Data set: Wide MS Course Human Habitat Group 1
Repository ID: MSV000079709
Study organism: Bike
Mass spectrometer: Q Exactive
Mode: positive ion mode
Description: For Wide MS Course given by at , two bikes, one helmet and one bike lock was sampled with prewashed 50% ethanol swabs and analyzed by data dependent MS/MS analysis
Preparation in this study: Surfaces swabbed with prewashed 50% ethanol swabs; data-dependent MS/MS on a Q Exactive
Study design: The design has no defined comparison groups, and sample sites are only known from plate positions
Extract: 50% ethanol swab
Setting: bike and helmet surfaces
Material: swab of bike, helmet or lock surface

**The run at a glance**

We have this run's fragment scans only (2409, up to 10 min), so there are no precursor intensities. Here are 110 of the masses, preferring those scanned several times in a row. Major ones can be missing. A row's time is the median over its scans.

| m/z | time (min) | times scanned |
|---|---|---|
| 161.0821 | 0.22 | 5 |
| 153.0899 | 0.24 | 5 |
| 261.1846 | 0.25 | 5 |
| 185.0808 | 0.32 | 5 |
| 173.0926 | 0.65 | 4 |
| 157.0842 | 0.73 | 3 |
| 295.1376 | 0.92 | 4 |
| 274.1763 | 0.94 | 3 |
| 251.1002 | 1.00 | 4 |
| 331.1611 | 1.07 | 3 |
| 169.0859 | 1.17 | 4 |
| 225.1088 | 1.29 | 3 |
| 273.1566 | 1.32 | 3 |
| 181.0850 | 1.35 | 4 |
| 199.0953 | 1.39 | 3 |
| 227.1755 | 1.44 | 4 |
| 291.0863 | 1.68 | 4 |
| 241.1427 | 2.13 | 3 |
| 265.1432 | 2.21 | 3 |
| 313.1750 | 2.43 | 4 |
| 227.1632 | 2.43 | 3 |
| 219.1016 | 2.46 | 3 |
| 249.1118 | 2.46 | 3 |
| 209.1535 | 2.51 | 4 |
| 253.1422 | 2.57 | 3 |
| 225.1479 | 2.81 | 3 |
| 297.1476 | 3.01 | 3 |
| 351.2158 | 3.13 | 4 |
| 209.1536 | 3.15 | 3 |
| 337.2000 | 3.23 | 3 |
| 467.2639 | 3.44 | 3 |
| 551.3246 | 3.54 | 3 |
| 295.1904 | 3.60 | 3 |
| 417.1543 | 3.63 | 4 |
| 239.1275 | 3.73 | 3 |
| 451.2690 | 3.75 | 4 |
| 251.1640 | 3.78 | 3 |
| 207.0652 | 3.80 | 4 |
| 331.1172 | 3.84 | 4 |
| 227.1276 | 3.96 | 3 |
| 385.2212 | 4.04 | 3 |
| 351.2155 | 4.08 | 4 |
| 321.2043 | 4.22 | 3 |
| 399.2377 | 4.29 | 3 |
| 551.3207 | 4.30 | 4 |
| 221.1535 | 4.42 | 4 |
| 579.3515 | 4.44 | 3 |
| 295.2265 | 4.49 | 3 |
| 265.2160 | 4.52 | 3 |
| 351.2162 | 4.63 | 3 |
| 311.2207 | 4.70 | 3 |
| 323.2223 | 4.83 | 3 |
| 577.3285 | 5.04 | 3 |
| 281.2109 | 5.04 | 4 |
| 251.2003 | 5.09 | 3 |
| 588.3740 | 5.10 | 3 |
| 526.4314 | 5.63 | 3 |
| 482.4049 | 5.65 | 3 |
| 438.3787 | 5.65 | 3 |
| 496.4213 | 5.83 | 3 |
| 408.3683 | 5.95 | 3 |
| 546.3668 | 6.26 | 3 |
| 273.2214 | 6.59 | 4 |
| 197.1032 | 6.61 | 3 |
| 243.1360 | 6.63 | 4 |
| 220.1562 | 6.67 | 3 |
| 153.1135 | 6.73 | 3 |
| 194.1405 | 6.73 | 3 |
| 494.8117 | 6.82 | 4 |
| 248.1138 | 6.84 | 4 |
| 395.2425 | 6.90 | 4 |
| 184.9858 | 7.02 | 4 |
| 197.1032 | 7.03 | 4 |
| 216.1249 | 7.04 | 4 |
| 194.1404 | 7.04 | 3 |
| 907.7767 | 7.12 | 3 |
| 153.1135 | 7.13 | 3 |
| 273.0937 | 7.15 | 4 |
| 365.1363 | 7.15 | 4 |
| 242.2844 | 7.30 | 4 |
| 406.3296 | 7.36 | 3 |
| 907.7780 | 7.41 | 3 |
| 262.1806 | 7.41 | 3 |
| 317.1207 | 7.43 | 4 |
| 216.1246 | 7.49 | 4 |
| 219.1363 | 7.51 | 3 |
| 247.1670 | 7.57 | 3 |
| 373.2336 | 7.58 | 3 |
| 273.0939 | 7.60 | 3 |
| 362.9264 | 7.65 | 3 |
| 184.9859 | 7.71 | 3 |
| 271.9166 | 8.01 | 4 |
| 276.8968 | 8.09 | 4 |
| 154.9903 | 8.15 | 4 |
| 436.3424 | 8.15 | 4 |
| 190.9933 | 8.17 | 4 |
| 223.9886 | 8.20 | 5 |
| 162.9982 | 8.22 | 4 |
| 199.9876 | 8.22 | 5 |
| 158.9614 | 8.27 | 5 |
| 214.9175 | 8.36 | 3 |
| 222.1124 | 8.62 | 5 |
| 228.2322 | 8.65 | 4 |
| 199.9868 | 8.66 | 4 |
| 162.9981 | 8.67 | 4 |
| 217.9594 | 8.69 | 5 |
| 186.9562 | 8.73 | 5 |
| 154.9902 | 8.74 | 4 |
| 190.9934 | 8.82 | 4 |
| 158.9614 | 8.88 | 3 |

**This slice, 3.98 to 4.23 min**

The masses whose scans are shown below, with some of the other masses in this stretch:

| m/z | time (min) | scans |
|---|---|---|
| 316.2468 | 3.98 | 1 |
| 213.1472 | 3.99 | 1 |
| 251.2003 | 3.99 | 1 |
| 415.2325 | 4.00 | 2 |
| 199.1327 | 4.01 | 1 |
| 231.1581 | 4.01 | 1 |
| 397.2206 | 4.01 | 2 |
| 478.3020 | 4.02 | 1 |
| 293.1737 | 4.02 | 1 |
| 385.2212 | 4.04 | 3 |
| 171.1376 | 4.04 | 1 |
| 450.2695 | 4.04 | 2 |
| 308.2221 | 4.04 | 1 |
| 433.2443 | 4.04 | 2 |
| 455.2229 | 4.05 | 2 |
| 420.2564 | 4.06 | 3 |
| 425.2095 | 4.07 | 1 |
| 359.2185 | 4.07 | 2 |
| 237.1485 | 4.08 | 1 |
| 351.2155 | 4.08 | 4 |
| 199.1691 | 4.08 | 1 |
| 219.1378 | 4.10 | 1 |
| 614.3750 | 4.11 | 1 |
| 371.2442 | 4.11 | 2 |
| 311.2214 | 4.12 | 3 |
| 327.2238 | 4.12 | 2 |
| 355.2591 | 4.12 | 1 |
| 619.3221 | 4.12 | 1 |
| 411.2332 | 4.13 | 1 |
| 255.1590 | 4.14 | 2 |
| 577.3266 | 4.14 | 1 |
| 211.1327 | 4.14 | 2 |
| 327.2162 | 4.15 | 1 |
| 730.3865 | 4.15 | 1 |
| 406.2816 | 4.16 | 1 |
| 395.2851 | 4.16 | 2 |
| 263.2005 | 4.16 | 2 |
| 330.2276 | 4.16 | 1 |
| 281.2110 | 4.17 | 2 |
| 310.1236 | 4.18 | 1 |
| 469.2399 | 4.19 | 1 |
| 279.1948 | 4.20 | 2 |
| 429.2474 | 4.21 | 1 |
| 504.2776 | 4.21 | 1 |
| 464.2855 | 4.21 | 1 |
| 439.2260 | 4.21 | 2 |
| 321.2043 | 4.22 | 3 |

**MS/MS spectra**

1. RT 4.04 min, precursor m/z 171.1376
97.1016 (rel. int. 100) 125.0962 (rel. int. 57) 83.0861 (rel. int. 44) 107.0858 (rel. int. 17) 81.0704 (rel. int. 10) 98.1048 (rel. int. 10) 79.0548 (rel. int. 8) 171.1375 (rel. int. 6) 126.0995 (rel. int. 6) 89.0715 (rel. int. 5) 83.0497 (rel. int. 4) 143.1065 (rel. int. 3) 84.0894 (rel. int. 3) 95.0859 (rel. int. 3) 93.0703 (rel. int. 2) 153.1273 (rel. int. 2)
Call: The ion is C10H19O2+. Class: Fatty Acyls. Possibly formed in the source.
Fragment ions:
79.0548: C6H7+
81.0704: C6H9+ (loss of C4H10O2)
83.0861: C6H11+ (loss of C4H8O2)
97.1016: C7H13+ (loss of C3H6O2)
107.0858: C8H11+
171.1375: precursor

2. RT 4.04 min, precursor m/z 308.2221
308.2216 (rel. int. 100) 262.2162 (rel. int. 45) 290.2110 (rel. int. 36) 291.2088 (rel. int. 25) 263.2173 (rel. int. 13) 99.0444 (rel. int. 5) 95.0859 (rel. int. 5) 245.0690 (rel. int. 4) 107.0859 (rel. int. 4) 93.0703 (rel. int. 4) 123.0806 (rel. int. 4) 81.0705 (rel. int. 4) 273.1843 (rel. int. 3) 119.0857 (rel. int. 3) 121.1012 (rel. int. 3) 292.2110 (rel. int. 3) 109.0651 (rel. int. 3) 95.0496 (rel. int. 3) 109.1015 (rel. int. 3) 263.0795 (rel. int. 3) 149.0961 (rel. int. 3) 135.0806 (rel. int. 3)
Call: The ion is C18H30NO3+.
Fragment ions:
81.0705: C6H9+
93.0703: C7H9+
95.0496: C6H7O+
95.0859: C7H11+
99.0444: C5H7O2+
107.0859: C8H11+
109.0651: C7H9O+ (loss of C11H21NO2)
109.1015: C8H13+ (loss of C10H17NO3)
119.0857: C9H11+ (loss of C9H19NO3)
135.0806: C9H11O+ (loss of C9H19NO2)
149.0961: C10H13O+ (loss of C8H17NO2)
262.2162: C17H28NO+ (loss of CH2O2)
273.1843: C18H25O2+ (loss of H2O + NH3)
290.2110: C18H28NO2+ (loss of H2O)
308.2216: precursor

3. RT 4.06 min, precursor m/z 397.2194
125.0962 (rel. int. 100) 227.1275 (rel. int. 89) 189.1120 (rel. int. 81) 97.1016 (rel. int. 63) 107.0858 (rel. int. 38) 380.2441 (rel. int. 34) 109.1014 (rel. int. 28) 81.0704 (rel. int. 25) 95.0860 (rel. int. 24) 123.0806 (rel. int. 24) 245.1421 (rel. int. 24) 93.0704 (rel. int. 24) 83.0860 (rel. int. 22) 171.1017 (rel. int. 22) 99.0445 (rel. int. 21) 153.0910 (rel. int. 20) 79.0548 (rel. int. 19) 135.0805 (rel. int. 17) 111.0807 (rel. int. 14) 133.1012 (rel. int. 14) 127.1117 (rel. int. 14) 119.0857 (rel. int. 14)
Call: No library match. Tentative formulas, best first: C19H34NaO7+ 0.11. By mass alone: 171.1017 C9H15O3+, 135.0805 C9H11O+, 133.1012 C10H13+, 127.1117 C8H15O+, 119.0857 C9H11+, 111.0807 C7H11O+, 109.1014 C8H13+, 107.0858 C8H11+, 99.0445 C5H7O2+, 97.1016 C7H13+, 95.0860 C7H11+, 93.0704 C7H9+, 83.0860 C6H11+, 81.0704 C6H9+, 79.0548 C6H7+.

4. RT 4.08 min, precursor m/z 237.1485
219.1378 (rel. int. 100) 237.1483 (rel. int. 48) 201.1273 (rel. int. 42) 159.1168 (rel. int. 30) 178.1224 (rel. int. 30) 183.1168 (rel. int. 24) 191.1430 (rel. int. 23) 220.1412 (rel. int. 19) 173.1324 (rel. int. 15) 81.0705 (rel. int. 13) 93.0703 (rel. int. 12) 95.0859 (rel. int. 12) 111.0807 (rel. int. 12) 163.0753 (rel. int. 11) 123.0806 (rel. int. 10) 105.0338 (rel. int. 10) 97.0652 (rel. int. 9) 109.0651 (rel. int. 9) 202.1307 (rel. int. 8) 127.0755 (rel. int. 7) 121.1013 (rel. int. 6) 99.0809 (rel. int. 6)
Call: The ion is C14H21O3+.
Fragment ions:
81.0705: C6H9+ (loss of C8H12O3)
93.0703: C7H9+ (loss of C7H12O3)
95.0859: C7H11+ (loss of C7H10O3)
97.0652: C6H9O+ (loss of C8H12O2)
99.0809: C6H11O+ (loss of C8H10O2)
105.0338: C7H5O+ (loss of C7H16O2)
109.0651: C7H9O+ (loss of C7H12O2)
111.0807: C7H11O+ (loss of C7H10O2)
127.0755: C7H11O2+ (loss of C7H10O)
159.1168: C12H15+ (loss of C2H6O3)
163.0753: C10H11O2+ (loss of C4H10O)
173.1324: C13H17+ (loss of CH2O2 + H2O)
183.1168: C14H15+ (loss of 3 H2O)
191.1430: C13H19O+ (loss of CH2O2)
201.1273: C14H17O+ (loss of 2 H2O)
219.1378: C14H19O2+ (loss of H2O)
237.1483: precursor

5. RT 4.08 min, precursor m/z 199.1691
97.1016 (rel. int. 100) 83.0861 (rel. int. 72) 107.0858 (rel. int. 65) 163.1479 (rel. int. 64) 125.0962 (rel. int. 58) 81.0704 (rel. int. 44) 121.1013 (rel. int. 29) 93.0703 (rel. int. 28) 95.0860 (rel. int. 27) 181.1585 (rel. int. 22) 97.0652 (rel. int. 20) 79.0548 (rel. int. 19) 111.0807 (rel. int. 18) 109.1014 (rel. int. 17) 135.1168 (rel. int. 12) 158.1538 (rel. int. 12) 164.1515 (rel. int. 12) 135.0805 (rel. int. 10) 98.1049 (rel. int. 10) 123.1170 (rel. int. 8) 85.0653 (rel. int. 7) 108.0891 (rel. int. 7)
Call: Tentatively 5-Dodecanolide, CCCCCCCC1CCCC(=O)O1 (C12H22O2, [M+H]+). Class: Lactones.
Fragment ions:
79.0548: C6H7+
81.0704: C6H9+ (loss of C6H14O2)
83.0861: C6H11+ (loss of C6H12O2)
85.0653: C5H9O+ (loss of C7H14O)
93.0703: C7H9+
95.0860: C7H11+ (loss of C5H12O2)
97.0652: C6H9O+ (loss of C6H14O)
97.1016: C7H13+ (loss of C5H10O2)
107.0858: C8H11+
109.1014: C8H13+ (loss of C4H10O2)
111.0807: C7H11O+ (loss of C5H12O)
123.1170: C9H15+ (loss of C3H8O2)
135.1168: C10H15+
163.1479: C12H19+ (loss of 2 H2O)
181.1585: C12H21O+ (loss of H2O)
Chance of each structure for C12H22O2 [M+H]+:
5-Dodecanolide, CCCCCCCC1CCCC(=O)O1, p=69%
gamma-Dodecalactone, CCCCCCCCC1CCC(=O)O1, p=5%
7-Hexyloxepan-2-one, CCCCCCC1CCCCC(=O)O1, p=5%
other, p=21%

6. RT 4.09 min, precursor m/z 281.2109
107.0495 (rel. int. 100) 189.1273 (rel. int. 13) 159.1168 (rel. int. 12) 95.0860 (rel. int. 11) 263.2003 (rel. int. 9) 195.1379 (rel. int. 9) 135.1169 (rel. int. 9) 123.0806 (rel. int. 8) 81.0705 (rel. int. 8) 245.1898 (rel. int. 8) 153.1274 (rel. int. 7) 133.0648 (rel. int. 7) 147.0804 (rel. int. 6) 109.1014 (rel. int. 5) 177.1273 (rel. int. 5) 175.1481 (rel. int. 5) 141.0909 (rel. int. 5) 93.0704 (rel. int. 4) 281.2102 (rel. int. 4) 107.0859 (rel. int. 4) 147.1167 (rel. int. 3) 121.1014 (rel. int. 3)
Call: The ion is C17H29O3+.
Fragment ions:
81.0705: C6H9+
93.0704: C7H9+ (loss of C10H20O3)
95.0860: C7H11+ (loss of C10H18O3)
107.0495: C7H7O+ (loss of C10H22O2)
109.1014: C8H13+ (loss of C9H16O3)
133.0648: C9H9O+
135.1169: C10H15+ (loss of C7H14O3)
141.0909: C8H13O2+ (loss of C9H16O)
147.0804: C10H11O+
153.1274: C10H17O+ (loss of C7H12O2)
175.1481: C13H19+ (loss of C4H10O3)
177.1273: C12H17O+ (loss of C5H12O2)
195.1379: C12H19O2+ (loss of C5H10O)
245.1898: C17H25O+ (loss of 2 H2O)
263.2003: C17H27O2+ (loss of H2O)
281.2102: precursor

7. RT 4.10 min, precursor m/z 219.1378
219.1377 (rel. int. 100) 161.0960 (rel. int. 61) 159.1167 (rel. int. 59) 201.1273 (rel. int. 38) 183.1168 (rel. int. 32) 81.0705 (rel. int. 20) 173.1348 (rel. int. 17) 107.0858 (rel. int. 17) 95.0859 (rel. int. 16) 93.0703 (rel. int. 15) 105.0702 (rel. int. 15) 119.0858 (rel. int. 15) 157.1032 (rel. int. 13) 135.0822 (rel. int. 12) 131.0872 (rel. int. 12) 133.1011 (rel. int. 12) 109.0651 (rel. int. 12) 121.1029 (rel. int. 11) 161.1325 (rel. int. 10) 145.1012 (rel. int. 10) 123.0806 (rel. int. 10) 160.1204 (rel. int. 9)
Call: The ion is C14H19O2+.
Fragment ions:
81.0705: C6H9+ (loss of C8H10O2)
93.0703: C7H9+ (loss of C7H10O2)
95.0859: C7H11+ (loss of C7H8O2)
105.0702: C8H9+ (loss of C6H10O2)
107.0858: C8H11+ (loss of C6H8O2)
109.0651: C7H9O+ (loss of C7H10O)
119.0858: C9H11+ (loss of C5H8O2)
133.1011: C10H13+ (loss of C4H6O2)
145.1012: C11H13+ (loss of C3H6O2)
159.1167: C12H15+ (loss of C2H4O2)
161.0960: C11H13O+ (loss of C3H6O)
161.1325: C12H17+ (loss of C2H2O2)
183.1168: C14H15+ (loss of 2 H2O)
201.1273: C14H17O+ (loss of H2O)
219.1377: precursor

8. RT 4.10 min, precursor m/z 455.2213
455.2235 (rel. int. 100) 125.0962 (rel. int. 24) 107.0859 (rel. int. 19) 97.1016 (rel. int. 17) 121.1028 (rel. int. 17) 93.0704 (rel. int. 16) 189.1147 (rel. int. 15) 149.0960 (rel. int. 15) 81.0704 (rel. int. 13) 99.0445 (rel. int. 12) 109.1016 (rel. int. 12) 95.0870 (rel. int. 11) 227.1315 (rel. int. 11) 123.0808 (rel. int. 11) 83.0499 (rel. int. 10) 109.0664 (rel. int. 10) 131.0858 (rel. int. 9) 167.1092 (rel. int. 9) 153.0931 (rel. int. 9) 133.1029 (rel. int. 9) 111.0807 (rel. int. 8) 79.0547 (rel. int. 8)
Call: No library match. No formula scored well. By mass alone: 149.0960 C10H13O+, 131.0858 C10H11+, 111.0807 C7H11O+, 109.1016 C8H13+, 107.0859 C8H11+, 99.0445 C5H7O2+, 97.1016 C7H13+, 93.0704 C7H9+, 83.0499 C5H7O+, 81.0704 C6H9+, 79.0547 C6H7+.

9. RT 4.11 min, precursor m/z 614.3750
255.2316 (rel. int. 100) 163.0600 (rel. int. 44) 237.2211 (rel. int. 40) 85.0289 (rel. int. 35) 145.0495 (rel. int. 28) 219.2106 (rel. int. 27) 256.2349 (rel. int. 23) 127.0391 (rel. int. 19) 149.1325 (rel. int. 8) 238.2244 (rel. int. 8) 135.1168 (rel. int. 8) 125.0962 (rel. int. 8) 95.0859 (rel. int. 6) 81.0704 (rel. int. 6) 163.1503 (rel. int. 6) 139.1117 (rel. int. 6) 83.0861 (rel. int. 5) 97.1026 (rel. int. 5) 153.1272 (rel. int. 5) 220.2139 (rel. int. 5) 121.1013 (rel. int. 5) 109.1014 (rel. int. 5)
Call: Ion C28H56NO13+, likely [M+NH4]+ of C28H52O13; structure open.
Fragment ions:
81.0704: C6H9+
83.0861: C6H11+
85.0289: C4H5O2+
95.0859: C7H11+
109.1014: C8H13+
127.0391: C6H7O3+
135.1168: C10H15+
139.1117: C9H15O+
145.0495: C6H9O4+
149.1325: C11H17+
153.1272: C10H17O+
163.0600: C6H11O5+
219.2106: C16H27+
237.2211: C16H29O+
255.2316: C16H31O2+

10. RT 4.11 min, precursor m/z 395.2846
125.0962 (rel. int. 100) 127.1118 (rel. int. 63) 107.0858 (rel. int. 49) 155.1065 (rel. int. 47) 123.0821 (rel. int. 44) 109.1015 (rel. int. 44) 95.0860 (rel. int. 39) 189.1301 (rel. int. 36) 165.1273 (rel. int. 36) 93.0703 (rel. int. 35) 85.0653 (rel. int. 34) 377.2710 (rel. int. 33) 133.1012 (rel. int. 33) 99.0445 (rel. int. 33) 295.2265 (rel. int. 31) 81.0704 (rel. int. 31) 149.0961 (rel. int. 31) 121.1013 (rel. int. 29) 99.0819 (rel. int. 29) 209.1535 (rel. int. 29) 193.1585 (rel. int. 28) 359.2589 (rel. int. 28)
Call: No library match. No formula scored well. By mass alone: 165.1273 C11H17O+, 155.1065 C9H15O2+, 149.0961 C10H13O+, 133.1012 C10H13+, 127.1118 C8H15O+, 109.1015 C8H13+, 107.0858 C8H11+, 99.0445 C5H7O2+, 95.0860 C7H11+, 93.0703 C7H9+, 85.0653 C5H9O+, 81.0704 C6H9+.

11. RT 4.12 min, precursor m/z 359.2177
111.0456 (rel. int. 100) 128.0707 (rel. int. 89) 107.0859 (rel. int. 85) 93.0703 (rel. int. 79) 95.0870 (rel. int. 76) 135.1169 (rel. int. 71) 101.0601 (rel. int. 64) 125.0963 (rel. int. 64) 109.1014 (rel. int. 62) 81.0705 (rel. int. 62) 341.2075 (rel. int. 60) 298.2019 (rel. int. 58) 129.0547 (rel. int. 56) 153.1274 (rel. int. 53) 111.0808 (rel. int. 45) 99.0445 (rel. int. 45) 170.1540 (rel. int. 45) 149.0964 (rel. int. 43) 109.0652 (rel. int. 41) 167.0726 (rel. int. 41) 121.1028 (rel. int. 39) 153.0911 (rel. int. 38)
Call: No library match. No formula scored well. Neutral losses: H2O to 341.2075. By mass alone: 170.1540 C10H20NO+, 153.1274 C10H17O+, 149.0964 C10H13O+, 135.1169 C10H15+, 129.0547 C6H9O3+, 128.0707 C6H10NO2+, 111.0808 C7H11O+, 109.1014 C8H13+, 109.0652 C7H9O+, 107.0859 C8H11+, 101.0601 C5H9O2+, 99.0445 C5H7O2+, 93.0703 C7H9+, 81.0705 C6H9+.

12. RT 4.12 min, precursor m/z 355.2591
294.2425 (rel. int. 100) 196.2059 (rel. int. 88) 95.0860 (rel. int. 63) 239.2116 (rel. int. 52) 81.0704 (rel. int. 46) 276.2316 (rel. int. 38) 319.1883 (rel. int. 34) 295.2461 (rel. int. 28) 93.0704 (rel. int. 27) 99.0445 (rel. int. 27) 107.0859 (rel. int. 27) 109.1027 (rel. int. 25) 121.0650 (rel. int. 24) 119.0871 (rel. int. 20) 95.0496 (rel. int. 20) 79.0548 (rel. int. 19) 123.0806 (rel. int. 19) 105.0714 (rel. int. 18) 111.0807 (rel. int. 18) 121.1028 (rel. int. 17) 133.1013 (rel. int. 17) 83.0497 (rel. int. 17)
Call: Tentative composition C19H35N2O4+.
Fragment ions:
79.0548: C6H7+
81.0704: C6H9+
83.0497: C5H7O+
93.0704: C7H9+
95.0496: C6H7O+
95.0860: C7H11+
99.0445: C5H7O2+
107.0859: C8H11+
111.0807: C7H11O+
121.0650: C8H9O+
133.1013: C10H13+
196.2059: C13H26N+ (loss of C6H9NO4)
239.2116: C14H27N2O+ (loss of C5H8O3)
276.2316: C18H30NO+ (loss of CH5NO3)
294.2425: C18H32NO2+ (loss of CH3NO2)

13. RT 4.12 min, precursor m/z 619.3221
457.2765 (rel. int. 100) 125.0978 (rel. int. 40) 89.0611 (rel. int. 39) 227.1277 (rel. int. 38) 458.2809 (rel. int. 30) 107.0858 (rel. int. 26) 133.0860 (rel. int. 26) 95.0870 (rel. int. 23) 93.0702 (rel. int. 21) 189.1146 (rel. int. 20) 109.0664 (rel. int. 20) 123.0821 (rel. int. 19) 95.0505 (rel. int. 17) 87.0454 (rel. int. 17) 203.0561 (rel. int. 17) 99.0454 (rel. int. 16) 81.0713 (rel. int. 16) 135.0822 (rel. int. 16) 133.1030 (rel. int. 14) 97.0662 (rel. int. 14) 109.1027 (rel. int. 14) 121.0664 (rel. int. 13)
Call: Tentative composition C32H47N2O10+. This spectrum alone may not be enough to confirm it.

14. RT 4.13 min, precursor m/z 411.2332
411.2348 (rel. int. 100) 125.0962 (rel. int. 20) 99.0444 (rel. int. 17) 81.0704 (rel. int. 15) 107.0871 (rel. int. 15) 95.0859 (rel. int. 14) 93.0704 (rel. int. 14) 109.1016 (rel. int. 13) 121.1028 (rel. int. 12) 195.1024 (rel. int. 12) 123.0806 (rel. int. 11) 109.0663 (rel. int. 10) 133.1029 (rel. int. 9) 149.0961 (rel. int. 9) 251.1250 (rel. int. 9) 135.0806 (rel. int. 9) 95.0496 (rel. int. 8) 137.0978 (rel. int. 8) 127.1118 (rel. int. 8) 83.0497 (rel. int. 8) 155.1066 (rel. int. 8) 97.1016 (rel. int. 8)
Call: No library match. No formula scored well. By mass alone: 155.1066 C9H15O2+, 149.0961 C10H13O+, 135.0806 C9H11O+, 127.1118 C8H15O+, 109.1016 C8H13+, 99.0444 C5H7O2+, 97.1016 C7H13+, 95.0859 C7H11+, 95.0496 C6H7O+, 93.0704 C7H9+, 83.0497 C5H7O+, 81.0704 C6H9+.

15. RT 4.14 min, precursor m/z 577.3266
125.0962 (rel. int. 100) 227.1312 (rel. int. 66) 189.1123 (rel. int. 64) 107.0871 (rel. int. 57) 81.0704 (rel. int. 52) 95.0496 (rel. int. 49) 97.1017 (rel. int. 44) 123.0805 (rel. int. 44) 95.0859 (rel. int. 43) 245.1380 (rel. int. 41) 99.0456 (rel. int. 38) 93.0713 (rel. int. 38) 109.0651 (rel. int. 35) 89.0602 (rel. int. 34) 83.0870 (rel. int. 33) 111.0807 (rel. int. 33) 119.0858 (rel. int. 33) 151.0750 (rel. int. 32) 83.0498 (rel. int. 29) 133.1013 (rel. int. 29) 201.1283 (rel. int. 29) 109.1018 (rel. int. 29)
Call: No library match. No formula scored well. By mass alone: 133.1013 C10H13+, 119.0858 C9H11+, 111.0807 C7H11O+, 109.1018 C8H13+, 109.0651 C7H9O+, 97.1017 C7H13+, 95.0859 C7H11+, 95.0496 C6H7O+, 89.0602 C4H9O2+, 83.0498 C5H7O+, 81.0704 C6H9+. Possible markers: 89.0602 (polyethylene glycol unit).

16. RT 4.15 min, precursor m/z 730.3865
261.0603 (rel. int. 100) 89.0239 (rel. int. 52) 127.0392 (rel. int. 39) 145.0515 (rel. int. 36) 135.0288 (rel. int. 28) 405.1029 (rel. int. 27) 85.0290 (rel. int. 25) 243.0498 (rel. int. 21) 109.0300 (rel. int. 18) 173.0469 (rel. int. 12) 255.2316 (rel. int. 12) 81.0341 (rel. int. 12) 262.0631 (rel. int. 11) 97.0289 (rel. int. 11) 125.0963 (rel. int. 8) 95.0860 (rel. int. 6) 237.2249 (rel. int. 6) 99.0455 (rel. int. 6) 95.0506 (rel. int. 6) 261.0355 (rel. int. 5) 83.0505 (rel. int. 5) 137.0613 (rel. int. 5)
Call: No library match. No formula scored well. By mass alone: 145.0515 C7H5N4+, 127.0392 C6H7O3+, 97.0289 C5H5O2+, 95.0860 C7H11+, 89.0239 C3H5O3+, 85.0290 C4H5O2+, 81.0341 C5H5O+.

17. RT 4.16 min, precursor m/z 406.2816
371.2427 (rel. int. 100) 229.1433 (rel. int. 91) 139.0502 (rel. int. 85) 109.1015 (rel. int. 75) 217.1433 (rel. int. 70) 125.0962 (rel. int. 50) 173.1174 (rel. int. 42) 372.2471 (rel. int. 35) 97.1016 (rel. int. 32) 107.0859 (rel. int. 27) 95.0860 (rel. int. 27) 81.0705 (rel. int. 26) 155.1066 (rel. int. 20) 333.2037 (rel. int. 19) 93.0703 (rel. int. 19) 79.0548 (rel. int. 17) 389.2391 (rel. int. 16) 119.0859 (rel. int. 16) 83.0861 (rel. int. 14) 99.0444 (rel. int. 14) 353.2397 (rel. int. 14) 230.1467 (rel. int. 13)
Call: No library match. No formula scored well. By mass alone: 173.1174 C9H17O3+, 155.1066 C9H15O2+, 139.0502 C6H7N2O2+, 119.0859 C9H11+, 109.1015 C8H13+, 107.0859 C8H11+, 99.0444 C5H7O2+, 97.1016 C7H13+, 95.0860 C7H11+, 93.0703 C7H9+, 83.0861 C6H11+, 81.0705 C6H9+, 79.0548 C6H7+.

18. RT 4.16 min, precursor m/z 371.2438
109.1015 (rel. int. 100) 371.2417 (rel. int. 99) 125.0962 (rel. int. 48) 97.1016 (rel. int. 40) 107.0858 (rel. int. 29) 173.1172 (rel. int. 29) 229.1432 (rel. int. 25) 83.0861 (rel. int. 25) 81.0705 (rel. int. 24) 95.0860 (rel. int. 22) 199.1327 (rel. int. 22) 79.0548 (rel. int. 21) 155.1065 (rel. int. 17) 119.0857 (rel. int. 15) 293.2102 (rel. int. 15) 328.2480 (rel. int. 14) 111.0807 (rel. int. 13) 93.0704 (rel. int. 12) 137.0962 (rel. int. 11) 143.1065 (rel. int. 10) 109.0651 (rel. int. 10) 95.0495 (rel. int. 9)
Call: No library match. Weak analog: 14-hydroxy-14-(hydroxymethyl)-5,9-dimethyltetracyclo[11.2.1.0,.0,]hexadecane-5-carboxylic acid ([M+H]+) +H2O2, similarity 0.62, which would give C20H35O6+. Tentative formulas, best first: C20H35O6+ 0.35; C21H31N4O2+ 0.09. By mass alone: 173.1172 C9H17O3+, 155.1065 C9H15O2+, 143.1065 C8H15O2+, 137.0962 C9H13O+, 119.0857 C9H11+, 111.0807 C7H11O+, 109.1015 C8H13+, 109.0651 C7H9O+, 107.0858 C8H11+, 97.1016 C7H13+, 95.0860 C7H11+, 95.0495 C6H7O+, 93.0704 C7H9+, 83.0861 C6H11+, 81.0705 C6H9+, 79.0548 C6H7+.

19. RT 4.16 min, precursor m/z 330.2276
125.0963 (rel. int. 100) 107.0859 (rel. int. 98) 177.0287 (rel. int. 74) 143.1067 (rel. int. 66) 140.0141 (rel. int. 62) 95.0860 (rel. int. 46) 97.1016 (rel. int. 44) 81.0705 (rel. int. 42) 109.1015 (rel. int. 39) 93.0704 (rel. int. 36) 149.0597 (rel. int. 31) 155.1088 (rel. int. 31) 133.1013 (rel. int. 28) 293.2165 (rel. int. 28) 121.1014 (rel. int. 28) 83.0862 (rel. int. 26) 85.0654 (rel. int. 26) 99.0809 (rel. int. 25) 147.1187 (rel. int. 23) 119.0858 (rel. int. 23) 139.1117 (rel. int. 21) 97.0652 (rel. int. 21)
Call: Ion C17H32NO5+, likely [M+NH4]+ of C17H28O5; structure open. This scan alone may not settle the call.
Fragment ions:
81.0705: C6H9+
83.0862: C6H11+
85.0654: C5H9O+
93.0704: C7H9+
95.0860: C7H11+
97.0652: C6H9O+
97.1016: C7H13+
99.0809: C6H11O+
107.0859: C8H11+
109.1015: C8H13+
119.0858: C9H11+
133.1013: C10H13+
139.1117: C9H15O+ (loss of C8H17NO4)
143.1067: C8H15O2+ (loss of C9H17NO3)
149.0597: C9H9O2+

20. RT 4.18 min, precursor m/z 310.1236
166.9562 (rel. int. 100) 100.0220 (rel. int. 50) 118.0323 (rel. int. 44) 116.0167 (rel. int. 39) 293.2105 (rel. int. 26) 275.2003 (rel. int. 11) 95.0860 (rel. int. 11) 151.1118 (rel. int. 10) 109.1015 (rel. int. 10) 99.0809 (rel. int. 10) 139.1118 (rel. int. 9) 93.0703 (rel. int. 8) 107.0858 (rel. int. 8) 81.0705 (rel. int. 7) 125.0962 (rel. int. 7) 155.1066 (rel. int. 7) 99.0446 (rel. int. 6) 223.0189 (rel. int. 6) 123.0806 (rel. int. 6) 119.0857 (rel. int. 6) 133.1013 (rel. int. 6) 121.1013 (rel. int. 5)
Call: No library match. No formula scored well. By mass alone: 155.1066 C9H15O2+, 151.1118 C10H15O+, 139.1118 C9H15O+, 133.1013 C10H13+, 119.0857 C9H11+, 109.1015 C8H13+, 107.0858 C8H11+, 99.0809 C6H11O+, 99.0446 C5H7O2+, 95.0860 C7H11+, 93.0703 C7H9+, 81.0705 C6H9+.

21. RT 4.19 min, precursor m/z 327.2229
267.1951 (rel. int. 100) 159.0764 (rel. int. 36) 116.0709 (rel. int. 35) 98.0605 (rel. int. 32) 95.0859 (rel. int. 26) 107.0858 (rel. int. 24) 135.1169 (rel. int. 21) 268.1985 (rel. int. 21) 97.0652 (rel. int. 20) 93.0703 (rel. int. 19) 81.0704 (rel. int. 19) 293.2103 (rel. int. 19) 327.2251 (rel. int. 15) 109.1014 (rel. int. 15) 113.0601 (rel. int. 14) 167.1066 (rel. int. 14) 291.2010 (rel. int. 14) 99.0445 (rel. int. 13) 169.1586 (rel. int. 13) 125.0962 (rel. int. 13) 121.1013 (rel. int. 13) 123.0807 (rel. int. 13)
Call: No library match. No formula scored well. By mass alone: 116.0709 C5H10NO2+, 113.0601 C6H9O2+, 109.1014 C8H13+, 107.0858 C8H11+, 99.0445 C5H7O2+, 98.0605 C5H8NO+, 97.0652 C6H9O+, 95.0859 C7H11+, 93.0703 C7H9+, 81.0704 C6H9+.

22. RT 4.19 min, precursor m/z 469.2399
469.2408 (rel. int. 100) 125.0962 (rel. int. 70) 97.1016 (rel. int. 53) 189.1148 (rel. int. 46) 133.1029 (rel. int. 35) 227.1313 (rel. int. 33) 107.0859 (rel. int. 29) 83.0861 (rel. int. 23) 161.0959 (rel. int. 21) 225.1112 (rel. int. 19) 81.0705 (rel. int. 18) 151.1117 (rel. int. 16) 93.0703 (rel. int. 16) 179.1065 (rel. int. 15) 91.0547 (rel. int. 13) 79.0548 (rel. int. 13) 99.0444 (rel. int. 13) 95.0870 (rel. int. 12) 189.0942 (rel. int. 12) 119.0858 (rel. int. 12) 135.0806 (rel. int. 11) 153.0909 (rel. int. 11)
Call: Tentative composition C22H38NaO9+.
Fragment ions:
79.0548: C6H7+
81.0705: C6H9+
83.0861: C6H11+
91.0547: C7H7+
93.0703: C7H9+
97.1016: C7H13+
99.0444: C5H7O2+
107.0859: C8H11+
119.0858: C9H11+
135.0806: C9H11O+
151.1117: C10H15O+
153.0909: C9H13O2+
161.0959: C11H13O+
179.1065: C11H15O2+
469.2408: precursor

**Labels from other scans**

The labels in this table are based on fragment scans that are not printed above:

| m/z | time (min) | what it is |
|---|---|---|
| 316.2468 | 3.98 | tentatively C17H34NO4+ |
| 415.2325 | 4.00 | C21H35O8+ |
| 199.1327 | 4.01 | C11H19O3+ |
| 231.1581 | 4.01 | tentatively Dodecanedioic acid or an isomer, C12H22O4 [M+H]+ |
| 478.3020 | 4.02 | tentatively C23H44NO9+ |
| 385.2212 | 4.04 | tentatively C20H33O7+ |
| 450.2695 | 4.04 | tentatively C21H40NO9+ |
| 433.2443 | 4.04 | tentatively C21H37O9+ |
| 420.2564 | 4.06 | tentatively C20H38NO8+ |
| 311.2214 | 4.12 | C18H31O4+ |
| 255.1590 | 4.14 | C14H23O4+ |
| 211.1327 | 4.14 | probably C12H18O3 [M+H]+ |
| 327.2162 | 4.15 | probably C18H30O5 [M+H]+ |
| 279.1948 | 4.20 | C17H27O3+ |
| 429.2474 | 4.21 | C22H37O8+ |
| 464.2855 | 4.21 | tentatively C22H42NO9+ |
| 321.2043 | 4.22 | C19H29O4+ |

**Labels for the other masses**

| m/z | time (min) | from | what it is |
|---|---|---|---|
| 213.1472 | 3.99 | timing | probably [M+H-H2O]+ of the molecule that gives 231.1581 (tentatively Dodecanedioic acid or an isomer) |
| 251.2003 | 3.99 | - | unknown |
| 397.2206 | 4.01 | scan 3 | unknown |
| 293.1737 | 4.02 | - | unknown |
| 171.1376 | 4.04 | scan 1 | C10H19O2+ |
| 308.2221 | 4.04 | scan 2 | C18H30NO3+ |
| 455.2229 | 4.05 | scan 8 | unknown |
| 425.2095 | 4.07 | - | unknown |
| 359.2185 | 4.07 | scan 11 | unknown |
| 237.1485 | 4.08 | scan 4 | C14H21O3+ |
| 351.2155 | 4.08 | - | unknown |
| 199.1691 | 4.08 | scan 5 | tentatively 5-Dodecanolide, C12H22O2 [M+H]+ |
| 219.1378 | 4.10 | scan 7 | C14H19O2+ |
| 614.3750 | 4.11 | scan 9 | probably C28H52O13 [M+NH4]+ |
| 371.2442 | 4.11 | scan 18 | unknown |
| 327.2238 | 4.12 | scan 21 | unknown |
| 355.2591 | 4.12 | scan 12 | tentatively C19H35N2O4+ |
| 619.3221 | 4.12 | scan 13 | tentatively C32H47N2O10+ |
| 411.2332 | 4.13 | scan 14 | unknown |
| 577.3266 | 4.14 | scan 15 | unknown |
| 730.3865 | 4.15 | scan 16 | unknown |
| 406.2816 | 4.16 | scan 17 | unknown |
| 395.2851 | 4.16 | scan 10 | unknown |
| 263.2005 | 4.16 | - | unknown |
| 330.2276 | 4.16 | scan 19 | probably C17H28O5 [M+NH4]+ |
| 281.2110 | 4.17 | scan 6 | C17H29O3+ |
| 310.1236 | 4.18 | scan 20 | unknown |
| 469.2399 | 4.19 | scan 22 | tentatively C22H38NaO9+ |
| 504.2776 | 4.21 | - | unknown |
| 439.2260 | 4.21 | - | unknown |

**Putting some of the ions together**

- At 4.01 min, 2 masses probably come from one molecule, tentatively Dodecanedioic acid or an isomer (C12H22O4): 231.1581 [M+H]+ and 213.1472 [M+H-H2O]+.